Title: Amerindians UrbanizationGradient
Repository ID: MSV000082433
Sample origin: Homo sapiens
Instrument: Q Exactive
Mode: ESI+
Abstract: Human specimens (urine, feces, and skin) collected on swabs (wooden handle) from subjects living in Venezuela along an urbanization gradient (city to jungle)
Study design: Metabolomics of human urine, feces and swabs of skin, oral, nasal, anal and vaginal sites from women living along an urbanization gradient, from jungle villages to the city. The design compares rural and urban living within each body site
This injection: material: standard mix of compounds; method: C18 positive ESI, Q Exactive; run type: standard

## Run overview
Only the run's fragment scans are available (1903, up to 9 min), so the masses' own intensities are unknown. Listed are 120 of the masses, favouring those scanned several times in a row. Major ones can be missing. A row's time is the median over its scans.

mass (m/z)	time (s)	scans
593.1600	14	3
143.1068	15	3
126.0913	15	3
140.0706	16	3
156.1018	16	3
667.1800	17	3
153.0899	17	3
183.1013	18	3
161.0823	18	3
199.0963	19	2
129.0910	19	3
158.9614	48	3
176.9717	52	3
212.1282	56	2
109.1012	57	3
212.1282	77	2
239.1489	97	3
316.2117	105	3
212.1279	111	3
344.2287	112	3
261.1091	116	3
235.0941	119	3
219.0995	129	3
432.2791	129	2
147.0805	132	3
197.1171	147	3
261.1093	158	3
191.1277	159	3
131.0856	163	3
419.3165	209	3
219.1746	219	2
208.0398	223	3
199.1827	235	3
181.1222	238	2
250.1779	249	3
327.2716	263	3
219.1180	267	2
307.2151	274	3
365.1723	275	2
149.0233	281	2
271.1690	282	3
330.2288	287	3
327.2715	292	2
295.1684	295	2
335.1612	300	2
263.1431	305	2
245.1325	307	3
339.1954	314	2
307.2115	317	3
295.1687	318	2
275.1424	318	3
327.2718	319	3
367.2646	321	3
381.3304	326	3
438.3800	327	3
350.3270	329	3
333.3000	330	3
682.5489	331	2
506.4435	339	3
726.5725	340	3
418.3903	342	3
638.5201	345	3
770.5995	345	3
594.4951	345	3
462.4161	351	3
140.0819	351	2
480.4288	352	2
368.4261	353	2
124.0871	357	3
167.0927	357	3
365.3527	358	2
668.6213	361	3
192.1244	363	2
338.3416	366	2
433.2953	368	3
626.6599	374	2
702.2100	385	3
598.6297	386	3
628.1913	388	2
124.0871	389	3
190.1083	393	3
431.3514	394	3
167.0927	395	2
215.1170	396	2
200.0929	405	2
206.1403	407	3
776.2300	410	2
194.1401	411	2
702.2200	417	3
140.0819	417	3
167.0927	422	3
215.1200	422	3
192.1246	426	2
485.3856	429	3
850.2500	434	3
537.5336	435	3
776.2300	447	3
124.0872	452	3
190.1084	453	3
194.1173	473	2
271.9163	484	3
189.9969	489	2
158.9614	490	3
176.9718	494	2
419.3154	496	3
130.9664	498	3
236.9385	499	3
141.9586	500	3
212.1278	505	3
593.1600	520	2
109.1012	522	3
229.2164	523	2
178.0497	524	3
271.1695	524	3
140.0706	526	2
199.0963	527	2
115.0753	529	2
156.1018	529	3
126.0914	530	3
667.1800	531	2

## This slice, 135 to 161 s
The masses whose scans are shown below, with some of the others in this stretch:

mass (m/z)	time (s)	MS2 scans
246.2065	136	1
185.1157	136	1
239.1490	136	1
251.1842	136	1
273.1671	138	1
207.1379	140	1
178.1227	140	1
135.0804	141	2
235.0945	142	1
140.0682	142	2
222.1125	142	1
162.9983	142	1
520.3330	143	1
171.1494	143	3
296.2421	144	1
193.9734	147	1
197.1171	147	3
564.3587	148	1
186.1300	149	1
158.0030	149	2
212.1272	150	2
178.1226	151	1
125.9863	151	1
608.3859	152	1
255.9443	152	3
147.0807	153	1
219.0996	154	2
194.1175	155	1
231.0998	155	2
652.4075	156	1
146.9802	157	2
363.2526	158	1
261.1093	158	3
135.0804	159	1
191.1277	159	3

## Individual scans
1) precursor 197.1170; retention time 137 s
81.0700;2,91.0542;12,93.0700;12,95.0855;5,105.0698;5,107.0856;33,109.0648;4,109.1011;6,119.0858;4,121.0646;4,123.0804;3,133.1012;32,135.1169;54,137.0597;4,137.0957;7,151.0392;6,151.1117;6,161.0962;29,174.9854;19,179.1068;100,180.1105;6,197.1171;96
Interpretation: C11H16O3, seen as [M+H]+. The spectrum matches Loliolide, CC1(C)CC(O)CC2(C)OC(=O)C=C12 (MSI level 2).
Fragment ions: m/z 81.0700 C6H9+; m/z 91.0542 C7H7+; m/z 93.0700 C7H9+; m/z 95.0855 C7H11+; m/z 105.0698 C8H9+ (C3H8O3 lost); m/z 107.0856 C8H11+ (C3H6O3 lost); m/z 109.0648 C7H9O+ (C4H8O2 lost); m/z 109.1011 C8H13+ (C3H4O3 lost); m/z 119.0858 C9H11+ (C2H6O3 lost); m/z 121.0646 C8H9O+ (C3H8O2 lost); m/z 123.0804 C8H11O+ (C3H6O2 lost); m/z 133.1012 C10H13+ (CH2O2 + H2O lost); m/z 135.1169 C10H15+ (CH2O3 lost); m/z 137.0597 C8H9O2+ (C3H8O lost); m/z 137.0957 C9H13O+ (C2H4O2 lost); m/z 151.1117 C10H15O+ (CH2O2 lost); m/z 161.0962 C11H13O+ (2 H2O lost); m/z 179.1068 C11H15O2+ (H2O lost); m/z 197.1171 C11H17O3+ (precursor)

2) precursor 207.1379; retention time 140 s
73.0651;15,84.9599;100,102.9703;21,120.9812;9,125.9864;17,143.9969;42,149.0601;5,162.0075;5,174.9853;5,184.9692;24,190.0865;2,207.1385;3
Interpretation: The ion is C13H19O2+. This scan alone may not settle the call. Some main peaks are unassigned, so the spectrum may be mixed.

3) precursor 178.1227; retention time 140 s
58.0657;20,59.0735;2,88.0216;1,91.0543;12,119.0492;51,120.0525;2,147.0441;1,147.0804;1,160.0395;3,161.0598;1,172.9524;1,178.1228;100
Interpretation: The ion is C11H16NO+. Class: Benzene and substituted derivatives. Possibly formed in the source.
Fragment ions: m/z 58.0657 C3H8N+; m/z 91.0543 C7H7+ (C4H9NO lost); m/z 119.0492 C8H7O+ (C3H9N lost); m/z 178.1228 C11H16NO+ (precursor)

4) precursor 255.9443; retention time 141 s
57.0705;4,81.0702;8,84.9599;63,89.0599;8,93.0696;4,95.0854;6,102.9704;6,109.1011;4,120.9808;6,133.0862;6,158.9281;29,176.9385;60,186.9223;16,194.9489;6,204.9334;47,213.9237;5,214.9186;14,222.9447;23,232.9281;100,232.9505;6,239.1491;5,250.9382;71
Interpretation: Likely inorganic or metal-containing ion.

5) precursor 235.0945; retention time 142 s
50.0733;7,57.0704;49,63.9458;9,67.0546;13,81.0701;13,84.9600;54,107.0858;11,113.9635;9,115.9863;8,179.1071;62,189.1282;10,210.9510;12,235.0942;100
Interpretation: Best ion formula, uncertain: C11H16NaO4+. Another ion of the same compound would help confirm this.
Fragment ions: m/z 57.0704 C4H9+; m/z 67.0546 C5H7+; m/z 81.0701 C6H9+; m/z 107.0858 C8H11+; m/z 235.0942 C11H16NaO4+ (precursor)

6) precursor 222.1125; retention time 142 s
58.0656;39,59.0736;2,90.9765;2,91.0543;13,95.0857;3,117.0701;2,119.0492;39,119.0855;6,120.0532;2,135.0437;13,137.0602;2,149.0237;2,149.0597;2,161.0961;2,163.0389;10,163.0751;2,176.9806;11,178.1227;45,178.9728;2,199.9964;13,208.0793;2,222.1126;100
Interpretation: The ion is C12H16NO3+.
Structure candidates for C12H16NO3 [M]+, most likely first: C[N+](C)(C)CC(=O)c1ccc(C(=O)O)cc1 (in silico) 10%; C[N+](C)(C)C(C(=O)O)C(=O)c1ccccc1 (in silico) 10%; none of these 80%
Fragment ions: m/z 58.0656 C3H8N+; m/z 91.0543 C7H7+; m/z 95.0857 C7H11+; m/z 117.0701 C9H9+; m/z 119.0492 C8H7O+; m/z 119.0855 C9H11+; m/z 135.0437 C8H7O2+ (C4H9NO lost); m/z 137.0602 C8H9O2+ (C4H7NO lost); m/z 149.0237 C8H5O3+ (C4H11N lost); m/z 149.0597 C9H9O2+ (C3H7NO lost); m/z 161.0961 C11H13O+ (CH3NO2 lost); m/z 163.0389 C9H7O3+ (C3H9N lost); m/z 163.0751 C10H11O2+ (C2H5NO lost); m/z 178.1227 C11H16NO+ (CO2 lost); m/z 222.1126 C12H16NO3+ (precursor)

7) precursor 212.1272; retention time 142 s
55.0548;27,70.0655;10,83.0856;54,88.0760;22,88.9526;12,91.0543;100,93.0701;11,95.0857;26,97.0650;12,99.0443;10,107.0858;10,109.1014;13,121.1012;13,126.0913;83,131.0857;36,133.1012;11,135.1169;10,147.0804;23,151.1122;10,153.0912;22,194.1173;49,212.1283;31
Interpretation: Best ion formula, uncertain: C11H18NO3+.
Fragment ions: m/z 55.0548 C4H7+; m/z 70.0655 C4H8N+; m/z 83.0856 C6H11+; m/z 88.0760 C4H10NO+; m/z 91.0543 C7H7+; m/z 93.0701 C7H9+; m/z 95.0857 C7H11+; m/z 97.0650 C6H9O+; m/z 99.0443 C5H7O2+; m/z 107.0858 C8H11+; m/z 109.1014 C8H13+; m/z 121.1012 C9H13+ (C2H5NO3 lost); m/z 126.0913 C7H12NO+ (C4H6O2 lost); m/z 131.0857 C10H11+; m/z 133.1012 C10H13+ (CH5NO3 lost); m/z 135.1169 C10H15+ (CH3NO3 lost); m/z 147.0804 C10H11O+; m/z 151.1122 C10H15O+ (CH3NO2 lost); m/z 153.0912 C9H13O2+ (C2H5NO lost); m/z 194.1173 C11H16NO2+ (H2O lost); m/z 212.1283 C11H18NO3+ (precursor)

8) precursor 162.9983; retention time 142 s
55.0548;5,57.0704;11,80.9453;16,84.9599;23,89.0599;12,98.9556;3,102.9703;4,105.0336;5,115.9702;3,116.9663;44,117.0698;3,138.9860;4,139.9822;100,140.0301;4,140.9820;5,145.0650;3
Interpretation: Likely inorganic or metal-containing ion.

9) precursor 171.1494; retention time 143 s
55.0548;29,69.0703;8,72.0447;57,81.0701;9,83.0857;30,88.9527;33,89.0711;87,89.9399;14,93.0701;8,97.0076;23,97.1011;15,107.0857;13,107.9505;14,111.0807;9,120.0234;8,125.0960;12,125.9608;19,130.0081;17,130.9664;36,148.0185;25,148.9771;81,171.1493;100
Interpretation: The ion is C9H19N2O+.

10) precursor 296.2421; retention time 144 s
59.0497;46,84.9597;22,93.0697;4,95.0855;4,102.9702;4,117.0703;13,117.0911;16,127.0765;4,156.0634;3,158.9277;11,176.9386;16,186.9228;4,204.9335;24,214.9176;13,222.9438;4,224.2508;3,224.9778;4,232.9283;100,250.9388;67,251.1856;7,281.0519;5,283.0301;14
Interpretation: Best ion formula, uncertain: C14H34NO5+. This scan alone may not settle the call. Some main peaks are unassigned, so the spectrum may be mixed.

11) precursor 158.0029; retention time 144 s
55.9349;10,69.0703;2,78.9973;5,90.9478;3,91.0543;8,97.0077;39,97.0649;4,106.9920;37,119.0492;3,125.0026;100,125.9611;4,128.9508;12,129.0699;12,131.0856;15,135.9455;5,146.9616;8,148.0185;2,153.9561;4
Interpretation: No annotation.

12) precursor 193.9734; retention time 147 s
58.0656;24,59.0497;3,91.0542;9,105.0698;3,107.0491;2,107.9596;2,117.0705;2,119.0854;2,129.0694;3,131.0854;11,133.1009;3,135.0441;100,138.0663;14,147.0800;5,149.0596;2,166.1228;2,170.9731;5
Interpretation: Unknown.

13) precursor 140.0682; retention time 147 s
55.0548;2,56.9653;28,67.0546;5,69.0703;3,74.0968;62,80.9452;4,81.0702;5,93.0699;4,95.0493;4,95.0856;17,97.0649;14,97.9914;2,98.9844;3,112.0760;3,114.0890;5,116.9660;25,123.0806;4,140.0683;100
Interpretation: Best ion formula, uncertain: C5H11NNaO2+. This spectrum alone may not be enough to confirm it. Some main peaks are unassigned, so the spectrum may be mixed.

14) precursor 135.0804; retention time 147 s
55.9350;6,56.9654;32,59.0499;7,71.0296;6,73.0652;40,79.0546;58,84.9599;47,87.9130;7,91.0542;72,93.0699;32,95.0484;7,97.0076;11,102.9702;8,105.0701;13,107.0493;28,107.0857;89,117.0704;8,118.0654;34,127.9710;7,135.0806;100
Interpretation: The ion is C9H11O+.
Fragment ions: m/z 59.0499 C3H7O+ (C6H4 lost); m/z 79.0546 C6H7+ (C3H4O lost); m/z 91.0542 C7H7+ (C2H4O lost); m/z 93.0699 C7H9+ (C2H2O lost); m/z 95.0484 C6H7O+ (C3H4 lost); m/z 105.0701 C8H9+ (CH2O lost); m/z 107.0493 C7H7O+ (C2H4 lost); m/z 107.0857 C8H11+ (CO lost); m/z 117.0704 C9H9+ (H2O lost); m/z 135.0806 C9H11O+ (precursor)

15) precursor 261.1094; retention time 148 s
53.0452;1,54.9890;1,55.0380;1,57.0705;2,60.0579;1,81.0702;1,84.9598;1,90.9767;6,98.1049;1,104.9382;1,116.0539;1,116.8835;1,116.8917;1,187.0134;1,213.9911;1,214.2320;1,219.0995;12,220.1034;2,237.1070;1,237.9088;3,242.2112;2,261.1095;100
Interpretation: Best ion formula, uncertain: C13H18NaO4+. This spectrum alone may not be enough to confirm it.

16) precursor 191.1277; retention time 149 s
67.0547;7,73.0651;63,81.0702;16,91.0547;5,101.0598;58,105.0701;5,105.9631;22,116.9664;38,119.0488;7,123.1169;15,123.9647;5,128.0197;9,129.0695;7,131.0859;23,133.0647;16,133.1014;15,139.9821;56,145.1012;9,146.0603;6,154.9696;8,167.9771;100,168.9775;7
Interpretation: C9H19O4+; most likely C9H18O4 as [M+H]+. No structure assigned. Some main peaks are unassigned, so the spectrum may be mixed.

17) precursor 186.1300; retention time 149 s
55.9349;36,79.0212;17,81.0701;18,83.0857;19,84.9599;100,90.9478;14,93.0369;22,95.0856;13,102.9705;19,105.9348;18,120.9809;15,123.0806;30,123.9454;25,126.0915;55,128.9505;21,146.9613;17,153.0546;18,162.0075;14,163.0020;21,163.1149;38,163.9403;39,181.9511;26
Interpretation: Low-mass fragments fit 95.0856 C7H11+, 83.0857 C6H11+, 81.0701 C6H9+.

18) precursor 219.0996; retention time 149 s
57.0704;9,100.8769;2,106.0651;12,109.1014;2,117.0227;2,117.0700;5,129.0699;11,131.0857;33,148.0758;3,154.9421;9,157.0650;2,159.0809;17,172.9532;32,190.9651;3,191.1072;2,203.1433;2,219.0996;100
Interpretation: The ion is C11H16NaO3+. Another ion of the same compound would help confirm this.
Fragment ions: m/z 57.0704 C4H9+; m/z 109.1014 C8H13+; m/z 117.0700 C9H9+; m/z 129.0699 C10H9+; m/z 131.0857 C10H11+; m/z 159.0809 C11H11O+; m/z 219.0996 C11H16NaO3+ (precursor)

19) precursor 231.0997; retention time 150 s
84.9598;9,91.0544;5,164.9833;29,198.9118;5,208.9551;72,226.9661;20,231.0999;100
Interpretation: Likely inorganic or metal-containing ion. This scan alone may not settle the call.

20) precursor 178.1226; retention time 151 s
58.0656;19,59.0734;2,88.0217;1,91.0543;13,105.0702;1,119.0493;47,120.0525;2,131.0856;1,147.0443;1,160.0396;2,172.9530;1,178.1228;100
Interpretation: The ion is C11H16NO+. Class: Benzene and substituted derivatives.
Structure candidates for C11H16NO [M]+, most likely first: (3-formylphenyl)methyl-trimethylazanium, C[N+](C)(C)Cc1cccc(C=O)c1 15%; (2-formylphenyl)methyl-trimethylazanium, C[N+](C)(C)Cc1ccccc1C=O 15%; trimethyl(phenacyl)azanium, C[N+](C)(C)CC(=O)c1ccccc1 15%; (4-formylphenyl)methyl-trimethylazanium, C[N+](C)(C)Cc1ccc(C=O)cc1 4%; none of these 51%
Fragment ions: m/z 58.0656 C3H8N+; m/z 91.0543 C7H7+ (C4H9NO lost); m/z 119.0493 C8H7O+ (C3H9N lost); m/z 178.1228 C11H16NO+ (precursor)

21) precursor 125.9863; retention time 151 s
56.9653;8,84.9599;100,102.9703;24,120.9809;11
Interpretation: Likely calcium adduct ion: CaC3H4NO2+.

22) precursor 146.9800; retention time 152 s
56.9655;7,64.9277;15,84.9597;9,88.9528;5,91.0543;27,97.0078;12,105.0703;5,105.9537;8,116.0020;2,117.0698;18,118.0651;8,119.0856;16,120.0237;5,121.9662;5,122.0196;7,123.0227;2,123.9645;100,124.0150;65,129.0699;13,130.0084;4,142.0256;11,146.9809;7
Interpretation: No annotation.

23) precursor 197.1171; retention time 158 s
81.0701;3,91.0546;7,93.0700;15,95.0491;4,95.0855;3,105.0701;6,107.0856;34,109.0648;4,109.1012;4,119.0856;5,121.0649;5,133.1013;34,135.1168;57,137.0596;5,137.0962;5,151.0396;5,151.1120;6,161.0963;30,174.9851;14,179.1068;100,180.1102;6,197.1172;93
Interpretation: [M+H]+, C11H16O3, CC1(C)CC(O)CC2(C)OC(=O)C=C12, Loliolide [level 2]. Class: Benzofurans.
Fragment ions: m/z 81.0701 C6H9+; m/z 91.0546 C7H7+; m/z 93.0700 C7H9+; m/z 95.0491 C6H7O+; m/z 95.0855 C7H11+; m/z 105.0701 C8H9+ (C3H8O3 lost); m/z 107.0856 C8H11+ (C3H6O3 lost); m/z 109.0648 C7H9O+ (C4H8O2 lost); m/z 109.1012 C8H13+ (C3H4O3 lost); m/z 119.0856 C9H11+ (C2H6O3 lost); m/z 121.0649 C8H9O+ (C3H8O2 lost); m/z 133.1013 C10H13+ (CH2O2 + H2O lost); m/z 135.1168 C10H15+ (CH2O3 lost); m/z 137.0596 C8H9O2+ (C3H8O lost); m/z 137.0962 C9H13O+ (C2H4O2 lost); m/z 151.1120 C10H15O+ (CH2O2 lost); m/z 161.0963 C11H13O+ (2 H2O lost); m/z 179.1068 C11H15O2+ (H2O lost); m/z 197.1172 C11H17O3+ (precursor)

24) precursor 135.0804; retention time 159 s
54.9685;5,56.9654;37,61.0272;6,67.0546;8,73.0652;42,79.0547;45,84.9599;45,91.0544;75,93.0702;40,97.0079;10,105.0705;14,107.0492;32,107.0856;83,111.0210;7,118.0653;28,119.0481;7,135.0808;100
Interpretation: The ion is C9H11O+.
Fragment ions: m/z 67.0546 C5H7+ (C4H4O lost); m/z 79.0547 C6H7+ (C3H4O lost); m/z 91.0544 C7H7+ (C2H4O lost); m/z 93.0702 C7H9+ (C2H2O lost); m/z 105.0705 C8H9+ (CH2O lost); m/z 107.0492 C7H7O+ (C2H4 lost); m/z 107.0856 C8H11+ (CO lost); m/z 135.0808 C9H11O+ (precursor)

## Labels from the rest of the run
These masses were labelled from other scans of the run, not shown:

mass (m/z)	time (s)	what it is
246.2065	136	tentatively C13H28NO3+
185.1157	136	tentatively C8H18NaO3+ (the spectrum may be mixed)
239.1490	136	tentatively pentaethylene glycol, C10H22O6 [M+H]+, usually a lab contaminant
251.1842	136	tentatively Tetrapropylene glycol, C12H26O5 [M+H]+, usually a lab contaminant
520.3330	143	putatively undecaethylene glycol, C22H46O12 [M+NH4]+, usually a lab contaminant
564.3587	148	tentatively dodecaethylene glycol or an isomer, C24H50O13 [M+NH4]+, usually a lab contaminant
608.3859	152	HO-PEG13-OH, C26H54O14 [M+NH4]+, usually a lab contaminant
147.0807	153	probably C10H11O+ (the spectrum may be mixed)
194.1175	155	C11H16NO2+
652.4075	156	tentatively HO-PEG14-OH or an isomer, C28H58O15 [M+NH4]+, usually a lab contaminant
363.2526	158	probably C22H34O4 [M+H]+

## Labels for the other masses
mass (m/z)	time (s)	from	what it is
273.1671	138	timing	probably [M+Na]+ of the molecule that gives 251.1842 (tentatively Tetrapropylene glycol), usually a lab contaminant
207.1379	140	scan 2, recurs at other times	probably C13H19O2+ (the spectrum may be mixed) (perhaps background, or a peak's tail)
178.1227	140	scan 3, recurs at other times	C11H16NO+ (perhaps background, or a peak's tail)
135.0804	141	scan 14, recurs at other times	C9H11O+ (perhaps background, or a peak's tail)
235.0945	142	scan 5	tentatively C11H16NaO4+
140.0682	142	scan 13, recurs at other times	tentatively C5H11NNaO2+ (the spectrum may be mixed) (perhaps background, or a peak's tail)
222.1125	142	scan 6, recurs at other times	C12H16NO3+ (perhaps background, or a peak's tail)
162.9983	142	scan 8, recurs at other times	probably an inorganic or metal-containing ion (perhaps background, or a peak's tail)
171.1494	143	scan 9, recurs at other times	probably C9H19N2O+ (perhaps background, or a peak's tail)
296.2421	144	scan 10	tentatively C14H34NO5+ (the spectrum may be mixed)
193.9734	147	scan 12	no label
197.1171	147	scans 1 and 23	putatively Loliolide, C11H16O3 [M+H]+
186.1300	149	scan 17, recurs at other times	no label (perhaps background, or a peak's tail)
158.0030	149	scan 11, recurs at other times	no label (perhaps background, or a peak's tail)
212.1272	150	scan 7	tentatively C11H18NO3+
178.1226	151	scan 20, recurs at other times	C11H16NO+ (perhaps background, or a peak's tail)
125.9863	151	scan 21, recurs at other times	probably a calcium adduct ion (perhaps background, or a peak's tail)
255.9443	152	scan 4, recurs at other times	probably an inorganic or metal-containing ion (perhaps background, or a peak's tail)
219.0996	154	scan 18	probably C11H16NaO3+
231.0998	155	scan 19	probably an inorganic or metal-containing ion
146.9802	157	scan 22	no label
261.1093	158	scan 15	tentatively C13H18NaO4+
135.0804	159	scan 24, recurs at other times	C9H11O+ (perhaps background, or a peak's tail)
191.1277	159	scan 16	probably C9H18O4 [M+H]+ (the spectrum may be mixed)

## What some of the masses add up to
- At 136 s, 2 masses probably come from one molecule, tentatively Tetrapropylene glycol (C12H26O5), usually a lab contaminant: 251.1842 [M+H]+ and 273.1671 [M+Na]+.